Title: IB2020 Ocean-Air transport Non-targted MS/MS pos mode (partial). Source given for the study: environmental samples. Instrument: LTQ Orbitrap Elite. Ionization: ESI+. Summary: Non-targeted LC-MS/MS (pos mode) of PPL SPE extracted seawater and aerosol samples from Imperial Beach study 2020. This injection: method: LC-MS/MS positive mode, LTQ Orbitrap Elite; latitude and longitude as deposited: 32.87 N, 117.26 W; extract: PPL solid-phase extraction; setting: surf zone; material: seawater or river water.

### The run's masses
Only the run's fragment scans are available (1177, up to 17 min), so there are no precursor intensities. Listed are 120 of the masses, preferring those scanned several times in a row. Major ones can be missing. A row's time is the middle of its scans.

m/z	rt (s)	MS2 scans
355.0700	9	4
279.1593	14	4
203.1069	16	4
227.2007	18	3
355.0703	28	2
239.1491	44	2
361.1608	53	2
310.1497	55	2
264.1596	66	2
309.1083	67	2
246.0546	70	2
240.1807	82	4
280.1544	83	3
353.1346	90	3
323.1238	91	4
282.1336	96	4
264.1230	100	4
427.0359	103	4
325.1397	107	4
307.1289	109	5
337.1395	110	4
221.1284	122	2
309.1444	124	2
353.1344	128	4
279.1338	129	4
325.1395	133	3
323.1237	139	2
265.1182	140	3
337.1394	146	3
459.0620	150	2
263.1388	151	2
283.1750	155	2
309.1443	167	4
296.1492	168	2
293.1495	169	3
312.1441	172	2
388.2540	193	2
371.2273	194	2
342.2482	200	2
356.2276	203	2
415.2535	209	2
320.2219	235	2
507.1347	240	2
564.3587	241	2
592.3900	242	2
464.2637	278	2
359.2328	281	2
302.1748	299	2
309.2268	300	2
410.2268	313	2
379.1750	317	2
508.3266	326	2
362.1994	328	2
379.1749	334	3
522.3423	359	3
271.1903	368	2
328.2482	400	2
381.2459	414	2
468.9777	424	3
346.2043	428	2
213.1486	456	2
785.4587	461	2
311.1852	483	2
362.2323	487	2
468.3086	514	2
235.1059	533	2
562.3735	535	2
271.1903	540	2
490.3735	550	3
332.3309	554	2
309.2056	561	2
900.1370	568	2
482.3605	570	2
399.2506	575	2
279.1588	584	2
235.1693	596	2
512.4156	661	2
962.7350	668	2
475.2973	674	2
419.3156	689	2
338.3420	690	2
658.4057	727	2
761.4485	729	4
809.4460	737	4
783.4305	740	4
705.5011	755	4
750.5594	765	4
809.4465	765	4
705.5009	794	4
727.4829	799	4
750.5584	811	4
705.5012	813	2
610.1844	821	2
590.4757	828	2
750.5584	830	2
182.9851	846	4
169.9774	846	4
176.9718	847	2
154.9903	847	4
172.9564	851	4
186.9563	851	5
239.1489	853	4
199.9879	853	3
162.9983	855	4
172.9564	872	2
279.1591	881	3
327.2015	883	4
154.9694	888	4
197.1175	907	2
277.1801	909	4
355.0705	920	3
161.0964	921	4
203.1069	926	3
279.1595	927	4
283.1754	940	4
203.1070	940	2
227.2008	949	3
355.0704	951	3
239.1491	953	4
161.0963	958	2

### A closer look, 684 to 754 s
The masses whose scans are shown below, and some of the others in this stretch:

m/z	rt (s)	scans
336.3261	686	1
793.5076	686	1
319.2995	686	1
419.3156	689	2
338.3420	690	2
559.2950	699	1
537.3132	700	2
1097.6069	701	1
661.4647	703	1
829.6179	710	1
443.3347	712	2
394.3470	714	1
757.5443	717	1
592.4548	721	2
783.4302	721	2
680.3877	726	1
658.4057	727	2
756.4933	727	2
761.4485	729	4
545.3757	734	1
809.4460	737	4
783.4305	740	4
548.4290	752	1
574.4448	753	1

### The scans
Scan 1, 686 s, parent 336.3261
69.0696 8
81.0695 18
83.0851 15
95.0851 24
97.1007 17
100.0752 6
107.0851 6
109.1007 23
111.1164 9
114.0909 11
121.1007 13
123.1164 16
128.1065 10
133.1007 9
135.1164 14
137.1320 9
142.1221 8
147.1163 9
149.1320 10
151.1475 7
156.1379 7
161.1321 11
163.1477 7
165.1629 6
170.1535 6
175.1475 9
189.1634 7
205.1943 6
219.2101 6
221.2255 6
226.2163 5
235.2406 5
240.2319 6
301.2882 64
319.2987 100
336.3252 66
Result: Ion formula C22H42NO+; adduct and structure open.
Peaks:
336.3252 C22H42NO+ (precursor)
319.2987 C22H39O+ (NH3 lost)
301.2882 C22H37+ (H2O + NH3 lost)
240.2319 C15H30NO+ (C7H12 lost)
235.2406 C17H31+
226.2163 C14H28NO+
221.2255 C16H29+
219.2101 C16H27+
205.1943 C15H25+
175.1475 C13H19+
170.1535 C10H20NO+
165.1629 C12H21+
163.1477 C12H19+
161.1321 C12H17+
156.1379 C9H18NO+
151.1475 C11H19+
149.1320 C11H17+
147.1163 C11H15+
142.1221 C8H16NO+
137.1320 C10H17+
135.1164 C10H15+
133.1007 C10H13+
128.1065 C7H14NO+
123.1164 C9H15+
121.1007 C9H13+
114.0909 C6H12NO+
111.1164 C8H15+
109.1007 C8H13+
107.0851 C8H11+
100.0752 C5H10NO+
97.1007 C7H13+
95.0851 C7H11+
83.0851 C6H11+
81.0695 C6H9+
69.0696 C5H9+

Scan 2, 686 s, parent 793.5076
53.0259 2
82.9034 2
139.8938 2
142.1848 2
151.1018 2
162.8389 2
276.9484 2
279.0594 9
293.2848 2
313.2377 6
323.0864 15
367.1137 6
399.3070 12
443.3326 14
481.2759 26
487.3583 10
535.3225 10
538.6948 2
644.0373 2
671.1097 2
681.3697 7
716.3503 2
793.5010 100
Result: C42H74NaO12+; most likely C42H74O12 as [M+Na]+. No structure assigned. This scan alone may not settle the call.
Peaks:
793.5010 C42H74NaO12+ (precursor)
535.3225 C28H48NaO8+
487.3583 C25H52NaO7+
481.2759 C24H42NaO8+
443.3326 C23H48NaO6+
399.3070 C21H44NaO5+

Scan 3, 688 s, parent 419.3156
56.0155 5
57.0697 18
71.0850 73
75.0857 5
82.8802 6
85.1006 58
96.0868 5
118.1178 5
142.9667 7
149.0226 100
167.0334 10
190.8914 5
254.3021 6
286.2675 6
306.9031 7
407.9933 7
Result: Candidate ion formulas, none certain: C26H43O4+, score 0.82. If right, neutral C26H42O4, [M+H]+. Assuming C26H43O4+: fragment formulas: 167.0334 C8H7O4+, 149.0226 C8H5O3+, 85.1006 C6H13+, 71.0850 C5H11+, 57.0697 C4H9+. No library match.

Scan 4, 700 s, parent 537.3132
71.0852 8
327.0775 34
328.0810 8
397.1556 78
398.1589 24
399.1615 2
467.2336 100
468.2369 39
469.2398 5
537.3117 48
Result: Tentatively tris[4-(2-methylbutan-2-yl)phenyl] phosphate, CCC(C)(C)c1ccc(OP(=O)(Oc2ccc(C(C)(C)CC)cc2)Oc2ccc(C(C)(C)CC)cc2)cc1 or a related isomer (C33H45O4P, [M+H]+).
Peaks:
537.3117 C33H46O4P+ (precursor)
467.2336 C28H36O4P+ (C5H10 lost)
397.1556 C23H26O4P+
327.0775 C18H16O4P+
71.0852 C5H11+
Structure candidates for C33H45O4P [M+H]+, most likely first:
0.42 tris[4-(2-methylbutan-2-yl)phenyl] phosphate, CCC(C)(C)c1ccc(OP(=O)(Oc2ccc(C(C)(C)CC)cc2)Oc2ccc(C(C)(C)CC)cc2)cc1
0.10 tris[2-(2-methylbutan-2-yl)phenyl] phosphate, CCC(C)(C)c1ccccc1OP(=O)(Oc1ccccc1C(C)(C)CC)Oc1ccccc1C(C)(C)CC
0.48 something else

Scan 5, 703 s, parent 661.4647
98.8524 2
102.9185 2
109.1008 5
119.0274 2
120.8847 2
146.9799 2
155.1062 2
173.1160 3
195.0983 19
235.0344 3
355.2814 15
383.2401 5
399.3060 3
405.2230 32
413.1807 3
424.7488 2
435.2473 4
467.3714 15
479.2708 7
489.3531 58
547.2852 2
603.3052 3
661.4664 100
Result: Ion formula probably C37H66NaO8+.
Peaks:
661.4664 C37H66NaO8+ (precursor)
489.3531 C28H50NaO5+
467.3714 C28H51O5+
405.2230 C21H34NaO6+
399.3060 C21H44NaO5+
355.2814 C19H40NaO4+
195.0983 C9H16NaO3+
173.1160 C9H17O3+
109.1008 C8H13+

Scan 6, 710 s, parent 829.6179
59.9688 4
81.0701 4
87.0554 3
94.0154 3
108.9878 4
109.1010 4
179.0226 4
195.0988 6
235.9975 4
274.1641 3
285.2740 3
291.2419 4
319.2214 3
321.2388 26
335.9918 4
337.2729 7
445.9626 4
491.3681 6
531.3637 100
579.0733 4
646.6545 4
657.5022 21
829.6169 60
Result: Ion formula probably C48H86NaO9+.
Peaks:
829.6169 C48H86NaO9+ (precursor)
657.5022 C39H70NaO6+
531.3637 C30H52NaO6+
491.3681 C28H52NaO5+
337.2729 C21H37O3+
321.2388 C18H34NaO3+
195.0988 C9H16NaO3+
109.1010 C8H13+

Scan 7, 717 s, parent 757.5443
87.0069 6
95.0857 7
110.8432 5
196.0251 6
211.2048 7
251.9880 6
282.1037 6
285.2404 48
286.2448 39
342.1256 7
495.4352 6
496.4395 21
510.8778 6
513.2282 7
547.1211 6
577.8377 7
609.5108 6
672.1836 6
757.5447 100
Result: Fragments with one fitting formula: 95.0857 C7H11+, 87.0069 C3H3O3+. No confident formula. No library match.

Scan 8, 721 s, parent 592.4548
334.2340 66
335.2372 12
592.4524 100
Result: C33H63NNaO6+; most likely C33H63NO6 as [M+Na]+. No structure assigned.
Peaks:
592.4524 C33H63NNaO6+ (precursor)
334.2340 C18H33NNaO3+
Structure candidates for C33H63NO6 [M+Na]+, most likely first:
0.12 CC(C)CCCCCCCCCCC(CC(=O)NCC(=O)O)OC(=O)CC(O)CCCCCCCCCC(C)C (in silico)
0.05 COC(=O)CNC(=O)CC(CCCCCCCCCC(C)C)OC(=O)CC(O)CCCCCCCCCC(C)C (in silico)
0.83 something else

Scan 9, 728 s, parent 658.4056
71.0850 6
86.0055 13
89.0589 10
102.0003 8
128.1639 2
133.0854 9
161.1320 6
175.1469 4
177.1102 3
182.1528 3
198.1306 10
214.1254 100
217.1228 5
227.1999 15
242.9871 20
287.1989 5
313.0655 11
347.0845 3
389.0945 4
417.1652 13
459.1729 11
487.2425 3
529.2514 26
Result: Fragments with one fitting formula: 161.1320 C12H17+, 133.0854 C6H13O3+, 89.0589 C4H9O2+, 71.0850 C5H11+. No confident formula. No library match.

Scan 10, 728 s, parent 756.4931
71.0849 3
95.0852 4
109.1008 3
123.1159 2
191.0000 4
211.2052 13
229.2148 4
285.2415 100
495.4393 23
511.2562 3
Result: SQDG 14:0_14:0, C37H70O12S, [M+NH4]+; sulfoquinovosyldiacylglycerol by its class-specific fragments. The spectrum gives chain length, not branching or attachment site.
Peaks:
495.4393 C31H59O4+
285.2415 C17H33O3+
229.2148 C14H29O2+
211.2052 C14H27O+

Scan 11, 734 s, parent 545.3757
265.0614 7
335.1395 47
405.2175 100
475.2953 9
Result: C33H54O4P+; most likely C33H53O4P as [M+H]+. No structure assigned.
Peaks:
475.2953 C28H44O4P+ (C5H10 lost)
405.2175 C23H34O4P+
335.1395 C18H24O4P+
265.0614 C13H14O4P+
Structure candidates for C33H53O4P [M+H]+, most likely first:
0.17 CCC(C)(C)c1ccc(OP(=O)(OC)Oc2ccc(C(C)(C)CC)cc2C(C)(C)CC)c(C(C)(C)CC)c1 (in silico)
0.83 something else

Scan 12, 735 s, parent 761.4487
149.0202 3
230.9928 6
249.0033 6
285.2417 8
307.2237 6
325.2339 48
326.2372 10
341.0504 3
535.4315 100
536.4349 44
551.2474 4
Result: Appears at about the same time as scan 10, and together they fit one molecule, C37H70O12S, as [M+NH4]+ there and [M+Na]+ here. A weak lead: SQDG 28:0, C37H70O12S, [M+Na]+.
Peaks:
535.4315 C31H60NaO5+
325.2339 C17H34NaO4+
307.2237 C17H32NaO3+
285.2417 C17H33O3+
249.0033 C6H10NaO7S+
230.9928 C6H8NaO6S+

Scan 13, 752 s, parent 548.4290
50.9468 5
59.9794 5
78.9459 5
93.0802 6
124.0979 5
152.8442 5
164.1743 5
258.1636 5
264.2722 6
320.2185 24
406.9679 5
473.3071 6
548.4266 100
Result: Ion formula C31H59NNaO5+; adduct and structure open. This scan alone may not settle the call.

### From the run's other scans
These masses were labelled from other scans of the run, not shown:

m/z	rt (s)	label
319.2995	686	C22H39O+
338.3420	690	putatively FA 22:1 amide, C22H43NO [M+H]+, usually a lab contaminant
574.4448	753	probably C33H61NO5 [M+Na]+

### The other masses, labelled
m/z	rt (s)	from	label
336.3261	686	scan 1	C22H42NO+
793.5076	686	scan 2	probably C42H74O12 [M+Na]+
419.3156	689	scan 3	unknown
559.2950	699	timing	probably [M+Na]+ of the molecule that gives 537.3132 (tentatively tris[4-(2-methylbutan-2-yl)phenyl] phosphate or an isomer), usually a lab contaminant
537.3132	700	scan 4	tentatively tris[4-(2-methylbutan-2-yl)phenyl] phosphate or an isomer, C33H45O4P [M+H]+, usually a lab contaminant
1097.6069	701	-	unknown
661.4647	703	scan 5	tentatively C37H66NaO8+
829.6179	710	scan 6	tentatively C48H86NaO9+
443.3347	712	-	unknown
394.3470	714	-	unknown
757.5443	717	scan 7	unknown
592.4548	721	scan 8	probably C33H63NO6 [M+Na]+
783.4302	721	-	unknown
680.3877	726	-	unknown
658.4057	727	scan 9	unknown
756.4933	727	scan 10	SQDG 14:0_14:0, C37H70O12S [M+NH4]+
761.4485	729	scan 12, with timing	probably [M+Na]+ of the molecule that gives 756.4933 (SQDG 14:0_14:0)
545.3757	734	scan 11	probably C33H53O4P [M+H]+
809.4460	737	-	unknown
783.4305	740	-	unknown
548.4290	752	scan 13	probably C31H59NNaO5+

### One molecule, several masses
- At 700 s, 2 masses probably come from one molecule, tentatively tris[4-(2-methylbutan-2-yl)phenyl] phosphate or an isomer (C33H45O4P), usually a lab contaminant: 537.3132 [M+H]+ and 559.2950 [M+Na]+.
- At 727 s, 2 masses probably come from one molecule, SQDG 14:0_14:0 (C37H70O12S): 756.4933 [M+NH4]+ and 761.4485 [M+Na]+.